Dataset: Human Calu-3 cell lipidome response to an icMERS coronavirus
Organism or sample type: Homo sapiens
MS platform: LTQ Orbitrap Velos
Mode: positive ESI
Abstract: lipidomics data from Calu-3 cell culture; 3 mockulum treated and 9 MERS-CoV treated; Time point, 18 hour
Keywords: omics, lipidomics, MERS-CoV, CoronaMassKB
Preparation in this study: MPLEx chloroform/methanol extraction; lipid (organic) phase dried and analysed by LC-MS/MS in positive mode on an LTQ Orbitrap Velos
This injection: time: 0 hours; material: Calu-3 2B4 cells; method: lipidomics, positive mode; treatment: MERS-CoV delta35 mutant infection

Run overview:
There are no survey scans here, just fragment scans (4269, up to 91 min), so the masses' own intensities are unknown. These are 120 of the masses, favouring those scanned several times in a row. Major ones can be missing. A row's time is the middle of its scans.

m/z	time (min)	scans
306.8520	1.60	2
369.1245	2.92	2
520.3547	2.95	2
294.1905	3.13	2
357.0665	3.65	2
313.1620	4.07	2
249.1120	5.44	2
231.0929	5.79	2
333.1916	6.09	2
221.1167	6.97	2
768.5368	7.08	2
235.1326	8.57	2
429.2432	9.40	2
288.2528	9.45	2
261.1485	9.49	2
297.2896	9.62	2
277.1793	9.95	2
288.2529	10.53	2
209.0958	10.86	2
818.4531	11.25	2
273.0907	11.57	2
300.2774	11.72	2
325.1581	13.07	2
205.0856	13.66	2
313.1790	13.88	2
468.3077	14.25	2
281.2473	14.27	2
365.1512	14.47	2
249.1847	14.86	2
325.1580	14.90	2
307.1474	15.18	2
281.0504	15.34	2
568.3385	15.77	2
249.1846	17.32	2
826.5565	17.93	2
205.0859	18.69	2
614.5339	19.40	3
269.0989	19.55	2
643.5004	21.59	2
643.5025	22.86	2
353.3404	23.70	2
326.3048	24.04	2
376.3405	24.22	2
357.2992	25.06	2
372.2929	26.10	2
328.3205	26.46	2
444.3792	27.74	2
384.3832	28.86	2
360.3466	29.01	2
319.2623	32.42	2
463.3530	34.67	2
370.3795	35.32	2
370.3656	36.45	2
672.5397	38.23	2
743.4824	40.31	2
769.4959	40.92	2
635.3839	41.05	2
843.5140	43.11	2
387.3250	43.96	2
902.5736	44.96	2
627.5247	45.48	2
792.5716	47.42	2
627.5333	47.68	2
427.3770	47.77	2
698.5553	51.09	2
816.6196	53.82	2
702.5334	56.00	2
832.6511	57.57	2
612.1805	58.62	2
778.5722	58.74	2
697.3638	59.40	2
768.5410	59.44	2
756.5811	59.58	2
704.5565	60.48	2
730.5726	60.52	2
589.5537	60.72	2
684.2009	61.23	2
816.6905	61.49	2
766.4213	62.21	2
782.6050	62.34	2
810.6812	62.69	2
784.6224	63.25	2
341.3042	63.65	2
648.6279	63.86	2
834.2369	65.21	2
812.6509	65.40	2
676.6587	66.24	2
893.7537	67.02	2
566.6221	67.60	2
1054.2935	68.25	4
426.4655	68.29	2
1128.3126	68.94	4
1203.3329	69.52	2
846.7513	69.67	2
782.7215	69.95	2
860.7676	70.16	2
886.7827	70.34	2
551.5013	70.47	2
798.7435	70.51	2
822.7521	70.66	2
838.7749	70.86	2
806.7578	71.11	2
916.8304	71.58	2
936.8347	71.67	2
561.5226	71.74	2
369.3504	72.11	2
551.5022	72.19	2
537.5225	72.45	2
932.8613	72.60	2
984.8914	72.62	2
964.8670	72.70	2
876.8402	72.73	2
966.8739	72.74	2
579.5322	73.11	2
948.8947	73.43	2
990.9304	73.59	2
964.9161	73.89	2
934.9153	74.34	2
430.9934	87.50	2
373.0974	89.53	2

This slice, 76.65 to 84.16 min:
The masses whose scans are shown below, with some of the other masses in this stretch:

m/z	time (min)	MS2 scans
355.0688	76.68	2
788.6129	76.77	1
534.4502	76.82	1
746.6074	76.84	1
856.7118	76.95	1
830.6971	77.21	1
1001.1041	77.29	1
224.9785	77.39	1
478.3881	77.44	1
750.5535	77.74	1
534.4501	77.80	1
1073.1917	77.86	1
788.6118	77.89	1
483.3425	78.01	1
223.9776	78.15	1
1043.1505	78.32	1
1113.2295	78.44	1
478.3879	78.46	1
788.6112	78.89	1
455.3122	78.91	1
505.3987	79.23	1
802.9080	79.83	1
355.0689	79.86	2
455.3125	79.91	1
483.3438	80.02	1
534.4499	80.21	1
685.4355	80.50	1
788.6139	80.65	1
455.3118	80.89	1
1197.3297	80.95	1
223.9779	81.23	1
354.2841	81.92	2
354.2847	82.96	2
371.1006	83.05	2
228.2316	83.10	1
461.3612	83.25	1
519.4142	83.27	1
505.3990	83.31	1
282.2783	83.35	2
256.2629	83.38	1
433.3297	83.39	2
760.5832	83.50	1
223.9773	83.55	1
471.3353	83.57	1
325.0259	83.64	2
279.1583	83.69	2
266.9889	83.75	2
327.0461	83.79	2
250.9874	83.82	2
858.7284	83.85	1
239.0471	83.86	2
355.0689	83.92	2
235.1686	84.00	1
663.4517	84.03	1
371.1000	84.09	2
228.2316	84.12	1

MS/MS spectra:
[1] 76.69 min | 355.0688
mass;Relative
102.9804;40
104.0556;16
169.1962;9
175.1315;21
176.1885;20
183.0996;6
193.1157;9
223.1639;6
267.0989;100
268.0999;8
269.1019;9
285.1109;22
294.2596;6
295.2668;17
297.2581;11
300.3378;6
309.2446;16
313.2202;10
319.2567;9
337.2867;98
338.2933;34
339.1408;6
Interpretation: Reads as siloxane background ion. A better scan would help confirm this. (p = 0.93)

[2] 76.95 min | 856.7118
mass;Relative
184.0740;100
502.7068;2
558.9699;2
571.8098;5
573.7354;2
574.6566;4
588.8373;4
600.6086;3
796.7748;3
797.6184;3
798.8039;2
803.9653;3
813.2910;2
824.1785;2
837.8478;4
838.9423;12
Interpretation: Lipid: PC O-42:2 (C50H98NO7P, [M+H]+).

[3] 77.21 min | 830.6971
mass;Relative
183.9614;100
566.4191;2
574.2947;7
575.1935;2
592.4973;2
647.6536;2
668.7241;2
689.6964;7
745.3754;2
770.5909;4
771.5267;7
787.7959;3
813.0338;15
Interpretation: Tentative composition C48H97NO7P+. Some main peaks are unassigned, so the spectrum may be mixed.

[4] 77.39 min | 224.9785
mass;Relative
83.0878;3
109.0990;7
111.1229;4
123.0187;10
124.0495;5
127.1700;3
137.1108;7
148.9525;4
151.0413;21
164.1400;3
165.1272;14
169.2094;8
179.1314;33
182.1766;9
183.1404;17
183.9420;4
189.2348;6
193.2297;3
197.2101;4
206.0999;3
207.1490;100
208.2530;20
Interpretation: Formula: undetermined. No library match.

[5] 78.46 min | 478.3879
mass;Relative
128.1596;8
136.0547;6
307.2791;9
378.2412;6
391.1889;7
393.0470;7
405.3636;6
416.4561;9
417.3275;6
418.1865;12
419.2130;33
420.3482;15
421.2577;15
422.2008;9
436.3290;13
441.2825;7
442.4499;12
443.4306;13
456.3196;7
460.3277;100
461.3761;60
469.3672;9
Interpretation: Tentative composition C29H52NO4+. Some main peaks are unassigned, so the spectrum may be mixed.

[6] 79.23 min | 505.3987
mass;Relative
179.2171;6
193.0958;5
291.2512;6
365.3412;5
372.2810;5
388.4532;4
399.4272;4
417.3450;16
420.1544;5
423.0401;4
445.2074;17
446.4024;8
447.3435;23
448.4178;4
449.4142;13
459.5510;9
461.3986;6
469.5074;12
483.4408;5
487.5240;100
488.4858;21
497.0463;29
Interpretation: Tentative composition C30H53N2O4+. A better scan would help confirm this.

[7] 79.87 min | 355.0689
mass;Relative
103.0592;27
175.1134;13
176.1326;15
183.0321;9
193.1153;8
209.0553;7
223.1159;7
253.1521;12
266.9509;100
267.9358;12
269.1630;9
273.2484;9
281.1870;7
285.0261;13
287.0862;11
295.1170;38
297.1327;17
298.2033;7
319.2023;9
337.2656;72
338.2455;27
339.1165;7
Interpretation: Reads as siloxane background ion. A better scan would help confirm this. (p = 0.93)

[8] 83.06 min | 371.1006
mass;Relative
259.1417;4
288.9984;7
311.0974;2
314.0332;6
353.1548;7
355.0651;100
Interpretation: Reads as siloxane background ion. A better scan would help confirm this. (p = 0.93)

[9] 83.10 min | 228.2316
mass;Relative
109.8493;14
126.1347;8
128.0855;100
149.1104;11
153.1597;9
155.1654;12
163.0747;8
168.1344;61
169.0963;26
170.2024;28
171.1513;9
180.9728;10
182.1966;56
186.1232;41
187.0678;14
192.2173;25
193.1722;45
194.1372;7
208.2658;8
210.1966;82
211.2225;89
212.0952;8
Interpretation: Tentative composition C14H30NO+. Some main peaks are unassigned, so the spectrum may be mixed.

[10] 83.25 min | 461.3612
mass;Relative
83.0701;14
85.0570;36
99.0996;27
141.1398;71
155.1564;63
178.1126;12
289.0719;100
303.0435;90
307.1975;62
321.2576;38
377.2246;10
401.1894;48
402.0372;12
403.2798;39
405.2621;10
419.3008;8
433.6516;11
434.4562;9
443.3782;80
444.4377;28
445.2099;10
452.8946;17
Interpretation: Tentative composition C29H49O4+. A better scan would help confirm this. Some main peaks are unassigned, so the spectrum may be mixed.

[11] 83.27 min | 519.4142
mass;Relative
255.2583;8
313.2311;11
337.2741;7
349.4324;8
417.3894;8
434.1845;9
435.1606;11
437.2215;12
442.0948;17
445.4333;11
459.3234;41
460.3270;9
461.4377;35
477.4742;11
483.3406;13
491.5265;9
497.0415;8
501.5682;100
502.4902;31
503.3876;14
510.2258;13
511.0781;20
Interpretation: Tentative composition C31H55N2O4+. A better scan would help confirm this. Some main peaks are unassigned, so the spectrum may be mixed.

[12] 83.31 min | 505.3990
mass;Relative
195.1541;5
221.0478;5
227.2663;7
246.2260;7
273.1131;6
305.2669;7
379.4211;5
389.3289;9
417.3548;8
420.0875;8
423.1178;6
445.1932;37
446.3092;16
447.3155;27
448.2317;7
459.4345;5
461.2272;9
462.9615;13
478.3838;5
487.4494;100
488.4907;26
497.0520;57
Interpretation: Tentative composition C30H53N2O4+. A better scan would help confirm this. Some main peaks are unassigned, so the spectrum may be mixed.

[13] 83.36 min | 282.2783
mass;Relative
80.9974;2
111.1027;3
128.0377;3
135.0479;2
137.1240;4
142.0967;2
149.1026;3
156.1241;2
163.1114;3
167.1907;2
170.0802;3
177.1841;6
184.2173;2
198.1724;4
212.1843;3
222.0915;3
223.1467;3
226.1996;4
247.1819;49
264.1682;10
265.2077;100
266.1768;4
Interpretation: Tentative composition C18H36NO+. Some main peaks are unassigned, so the spectrum may be mixed.

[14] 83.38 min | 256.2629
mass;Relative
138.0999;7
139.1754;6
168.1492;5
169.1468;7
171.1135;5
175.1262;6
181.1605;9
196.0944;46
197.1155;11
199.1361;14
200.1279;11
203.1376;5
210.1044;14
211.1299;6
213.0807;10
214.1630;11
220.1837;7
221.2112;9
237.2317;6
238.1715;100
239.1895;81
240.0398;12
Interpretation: Tentative composition C16H34NO+.

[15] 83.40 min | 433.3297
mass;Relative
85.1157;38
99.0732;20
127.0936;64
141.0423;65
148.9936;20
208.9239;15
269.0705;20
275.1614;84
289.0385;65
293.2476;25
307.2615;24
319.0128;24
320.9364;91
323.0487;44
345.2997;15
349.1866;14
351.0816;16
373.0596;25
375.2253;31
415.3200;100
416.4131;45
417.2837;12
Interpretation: The ion is C27H45O4+. Some main peaks are unassigned, so the spectrum may be mixed.

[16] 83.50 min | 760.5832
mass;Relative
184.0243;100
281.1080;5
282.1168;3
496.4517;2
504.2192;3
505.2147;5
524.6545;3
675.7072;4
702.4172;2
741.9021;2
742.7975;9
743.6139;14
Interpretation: Likely the lipid PC 34:1 (C42H82NO8P, [M+H]+). (p = 0.74).
Peak formulas, by exact mass:
- 184.0243 = C7H6NO5+

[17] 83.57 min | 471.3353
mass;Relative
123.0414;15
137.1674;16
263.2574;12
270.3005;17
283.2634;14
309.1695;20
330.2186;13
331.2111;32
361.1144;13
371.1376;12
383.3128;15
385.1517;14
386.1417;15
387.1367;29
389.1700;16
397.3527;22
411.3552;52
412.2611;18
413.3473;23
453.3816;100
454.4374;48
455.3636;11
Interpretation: Mass differences fit C3H9N to 412.2611. Formula: undetermined. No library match.

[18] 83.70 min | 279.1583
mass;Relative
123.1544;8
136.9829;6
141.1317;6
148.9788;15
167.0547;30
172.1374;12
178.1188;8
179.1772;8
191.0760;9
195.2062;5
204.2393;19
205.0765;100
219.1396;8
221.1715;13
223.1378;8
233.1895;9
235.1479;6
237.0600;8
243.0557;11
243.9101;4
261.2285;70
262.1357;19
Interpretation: The ion is C16H23O4+. A better scan would help confirm this. Some main peaks are unassigned, so the spectrum may be mixed.

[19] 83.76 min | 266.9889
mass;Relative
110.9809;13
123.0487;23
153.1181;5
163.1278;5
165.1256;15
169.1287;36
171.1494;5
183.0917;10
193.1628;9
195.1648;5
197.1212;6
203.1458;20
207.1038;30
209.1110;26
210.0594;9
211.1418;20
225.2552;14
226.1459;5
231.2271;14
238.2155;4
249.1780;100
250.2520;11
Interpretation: Reads as inorganic or metal-containing ion. A better scan would help confirm this. (p = 0.78)

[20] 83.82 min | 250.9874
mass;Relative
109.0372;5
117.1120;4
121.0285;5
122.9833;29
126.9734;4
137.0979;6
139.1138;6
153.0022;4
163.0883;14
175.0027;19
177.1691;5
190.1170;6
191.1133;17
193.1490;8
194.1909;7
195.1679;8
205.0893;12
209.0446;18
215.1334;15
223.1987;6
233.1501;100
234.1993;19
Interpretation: Reads as inorganic or metal-containing ion. A better scan would help confirm this. (p = 0.78)

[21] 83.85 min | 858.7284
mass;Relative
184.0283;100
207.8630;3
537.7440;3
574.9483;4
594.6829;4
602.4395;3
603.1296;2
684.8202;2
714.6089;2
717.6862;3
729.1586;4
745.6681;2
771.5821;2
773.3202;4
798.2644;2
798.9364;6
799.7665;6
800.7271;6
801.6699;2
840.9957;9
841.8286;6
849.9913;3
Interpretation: Tentative composition C50H101NO7P+. A better scan would help confirm this. (p = 0.72).
Peak formulas, by exact mass:
- 184.0283 = C8H9O3P+•
- 800.7271 = C48H99NO5P+ (loss of C2H2O2)

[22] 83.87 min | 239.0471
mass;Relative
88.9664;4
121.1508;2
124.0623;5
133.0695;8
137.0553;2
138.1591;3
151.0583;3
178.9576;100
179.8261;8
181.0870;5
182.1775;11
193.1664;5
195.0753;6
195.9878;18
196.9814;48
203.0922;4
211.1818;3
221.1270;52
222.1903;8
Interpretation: Reads as inorganic or metal-containing ion. (p = 0.80)

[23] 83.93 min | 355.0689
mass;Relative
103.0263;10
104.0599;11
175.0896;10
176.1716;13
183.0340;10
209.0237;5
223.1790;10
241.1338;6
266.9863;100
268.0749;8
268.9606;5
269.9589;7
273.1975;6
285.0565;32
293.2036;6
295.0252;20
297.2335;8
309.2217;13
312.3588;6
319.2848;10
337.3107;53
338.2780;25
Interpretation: Reads as siloxane background ion. A better scan would help confirm this. (p = 0.93)

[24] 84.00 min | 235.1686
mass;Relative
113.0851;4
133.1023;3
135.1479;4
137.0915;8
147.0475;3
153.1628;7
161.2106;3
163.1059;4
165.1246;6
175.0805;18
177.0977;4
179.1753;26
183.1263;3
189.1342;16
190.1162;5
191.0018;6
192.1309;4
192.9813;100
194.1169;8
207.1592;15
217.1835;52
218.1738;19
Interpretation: Tentative composition C15H23O2+. A better scan would help confirm this. Some main peaks are unassigned, so the spectrum may be mixed.

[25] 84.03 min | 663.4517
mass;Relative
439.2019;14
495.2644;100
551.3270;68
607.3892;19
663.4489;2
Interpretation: Tentatively Tris(2,4-di-tert-butylphenyl)phosphate, CC(C)(C)c1ccc(OP(=O)(Oc2ccc(C(C)(C)C)cc2C(C)(C)C)Oc2ccc(C(C)(C)C)cc2C(C)(C)C)c(C(C)(C)C)c1 (C42H63O4P, [M+H]+). (p = 0.54). Likely class: Organic phosphoric acids and derivatives.
Candidates for C42H63O4P [M+H]+, with the chance of each:
- Tris(2,4-di-tert-butylphenyl)phosphate, CC(C)(C)c1ccc(OP(=O)(Oc2ccc(C(C)(C)C)cc2C(C)(C)C)Oc2ccc(C(C)(C)C)cc2C(C)(C)C)c(C(C)(C)C)c1 0.54
- tris(3,5-ditert-butylphenyl) phosphate, CC(C)(C)c1cc(OP(=O)(Oc2cc(C(C)(C)C)cc(C(C)(C)C)c2)Oc2cc(C(C)(C)C)cc(C(C)(C)C)c2)cc(C(C)(C)C)c1 0.04
- none of these 0.42
Peak formulas, by exact mass:
- 439.2019 = C26H32O4P+
- 495.2644 = C30H40O4P+
- 551.3270 = C34H48O4P+
- 607.3892 = C38H56O4P+ (loss of C4H8)
- 663.4489 = precursor

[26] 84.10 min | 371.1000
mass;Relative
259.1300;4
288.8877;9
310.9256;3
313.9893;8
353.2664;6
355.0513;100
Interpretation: Reads as siloxane background ion. A better scan would help confirm this. (p = 0.93)

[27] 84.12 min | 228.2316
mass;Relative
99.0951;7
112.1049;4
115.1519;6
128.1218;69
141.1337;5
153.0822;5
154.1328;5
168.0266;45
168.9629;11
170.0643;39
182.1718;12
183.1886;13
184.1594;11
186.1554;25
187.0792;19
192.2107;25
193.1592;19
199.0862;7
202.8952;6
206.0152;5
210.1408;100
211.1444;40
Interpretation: Tentative composition C14H30NO+. A better scan would help confirm this. Some main peaks are unassigned, so the spectrum may be mixed.

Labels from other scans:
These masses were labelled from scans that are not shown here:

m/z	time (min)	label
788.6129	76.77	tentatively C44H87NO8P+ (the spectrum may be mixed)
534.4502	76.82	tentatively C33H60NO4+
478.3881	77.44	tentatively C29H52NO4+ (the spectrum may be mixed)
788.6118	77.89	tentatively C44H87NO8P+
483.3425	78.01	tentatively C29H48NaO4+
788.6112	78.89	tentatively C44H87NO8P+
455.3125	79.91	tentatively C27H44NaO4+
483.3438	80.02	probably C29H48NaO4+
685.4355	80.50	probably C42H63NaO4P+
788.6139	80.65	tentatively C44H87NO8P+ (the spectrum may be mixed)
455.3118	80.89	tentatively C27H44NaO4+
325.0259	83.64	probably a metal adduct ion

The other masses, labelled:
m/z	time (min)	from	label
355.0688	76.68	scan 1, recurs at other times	probably a siloxane background ion (perhaps background, or a peak's tail)
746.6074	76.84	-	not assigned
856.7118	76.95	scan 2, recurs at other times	PC O-42:2, C50H98NO7P [M+H]+ (perhaps background, or a peak's tail)
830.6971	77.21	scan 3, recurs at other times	tentatively C48H97NO7P+ (the spectrum may be mixed) (perhaps background, or a peak's tail)
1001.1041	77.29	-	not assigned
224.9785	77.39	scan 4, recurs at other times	not assigned (perhaps background, or a peak's tail)
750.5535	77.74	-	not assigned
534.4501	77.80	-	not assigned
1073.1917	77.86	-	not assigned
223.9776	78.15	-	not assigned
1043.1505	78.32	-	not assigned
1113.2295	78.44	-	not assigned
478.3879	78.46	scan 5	tentatively C29H52NO4+ (the spectrum may be mixed)
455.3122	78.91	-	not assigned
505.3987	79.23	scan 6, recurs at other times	tentatively C30H53N2O4+ (perhaps background, or a peak's tail)
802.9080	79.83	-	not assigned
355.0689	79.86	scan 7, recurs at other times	probably a siloxane background ion (perhaps background, or a peak's tail)
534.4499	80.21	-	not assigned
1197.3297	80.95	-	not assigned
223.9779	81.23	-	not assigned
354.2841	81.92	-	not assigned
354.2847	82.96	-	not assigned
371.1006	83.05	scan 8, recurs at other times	probably a siloxane background ion (perhaps background, or a peak's tail)
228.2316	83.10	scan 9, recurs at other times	tentatively C14H30NO+ (the spectrum may be mixed) (perhaps background, or a peak's tail)
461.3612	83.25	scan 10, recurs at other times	tentatively C29H49O4+ (the spectrum may be mixed) (perhaps background, or a peak's tail)
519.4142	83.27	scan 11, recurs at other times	tentatively C31H55N2O4+ (the spectrum may be mixed) (perhaps background, or a peak's tail)
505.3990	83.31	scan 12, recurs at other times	tentatively C30H53N2O4+ (the spectrum may be mixed) (perhaps background, or a peak's tail)
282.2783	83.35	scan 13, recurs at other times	tentatively C18H36NO+ (the spectrum may be mixed) (perhaps background, or a peak's tail)
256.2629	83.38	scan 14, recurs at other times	tentatively C16H34NO+ (perhaps background, or a peak's tail)
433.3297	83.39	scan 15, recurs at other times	probably C27H45O4+ (the spectrum may be mixed) (perhaps background, or a peak's tail)
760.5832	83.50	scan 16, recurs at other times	likely PC 34:1, C42H82NO8P [M+H]+ (perhaps background, or a peak's tail)
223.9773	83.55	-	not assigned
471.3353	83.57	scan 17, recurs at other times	not assigned (perhaps background, or a peak's tail)
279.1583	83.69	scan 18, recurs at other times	probably C16H23O4+ (the spectrum may be mixed) (perhaps background, or a peak's tail)
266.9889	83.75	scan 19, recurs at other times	probably an inorganic or metal-containing ion (perhaps background, or a peak's tail)
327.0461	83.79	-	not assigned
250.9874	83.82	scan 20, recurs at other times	probably an inorganic or metal-containing ion (perhaps background, or a peak's tail)
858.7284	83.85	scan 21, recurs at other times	tentatively C50H101NO7P+ (perhaps background, or a peak's tail)
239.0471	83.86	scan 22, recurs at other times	probably an inorganic or metal-containing ion (perhaps background, or a peak's tail)
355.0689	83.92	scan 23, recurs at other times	probably a siloxane background ion (perhaps background, or a peak's tail)
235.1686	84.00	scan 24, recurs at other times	tentatively C15H23O2+ (the spectrum may be mixed) (perhaps background, or a peak's tail)
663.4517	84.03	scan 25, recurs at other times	tentatively Tris(2,4-di-tert-butylphenyl)phosphate, C42H63O4P [M+H]+, usually a lab contaminant (perhaps background, or a peak's tail)
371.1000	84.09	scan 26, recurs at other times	probably a siloxane background ion (perhaps background, or a peak's tail)
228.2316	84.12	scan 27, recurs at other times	tentatively C14H30NO+ (the spectrum may be mixed) (perhaps background, or a peak's tail)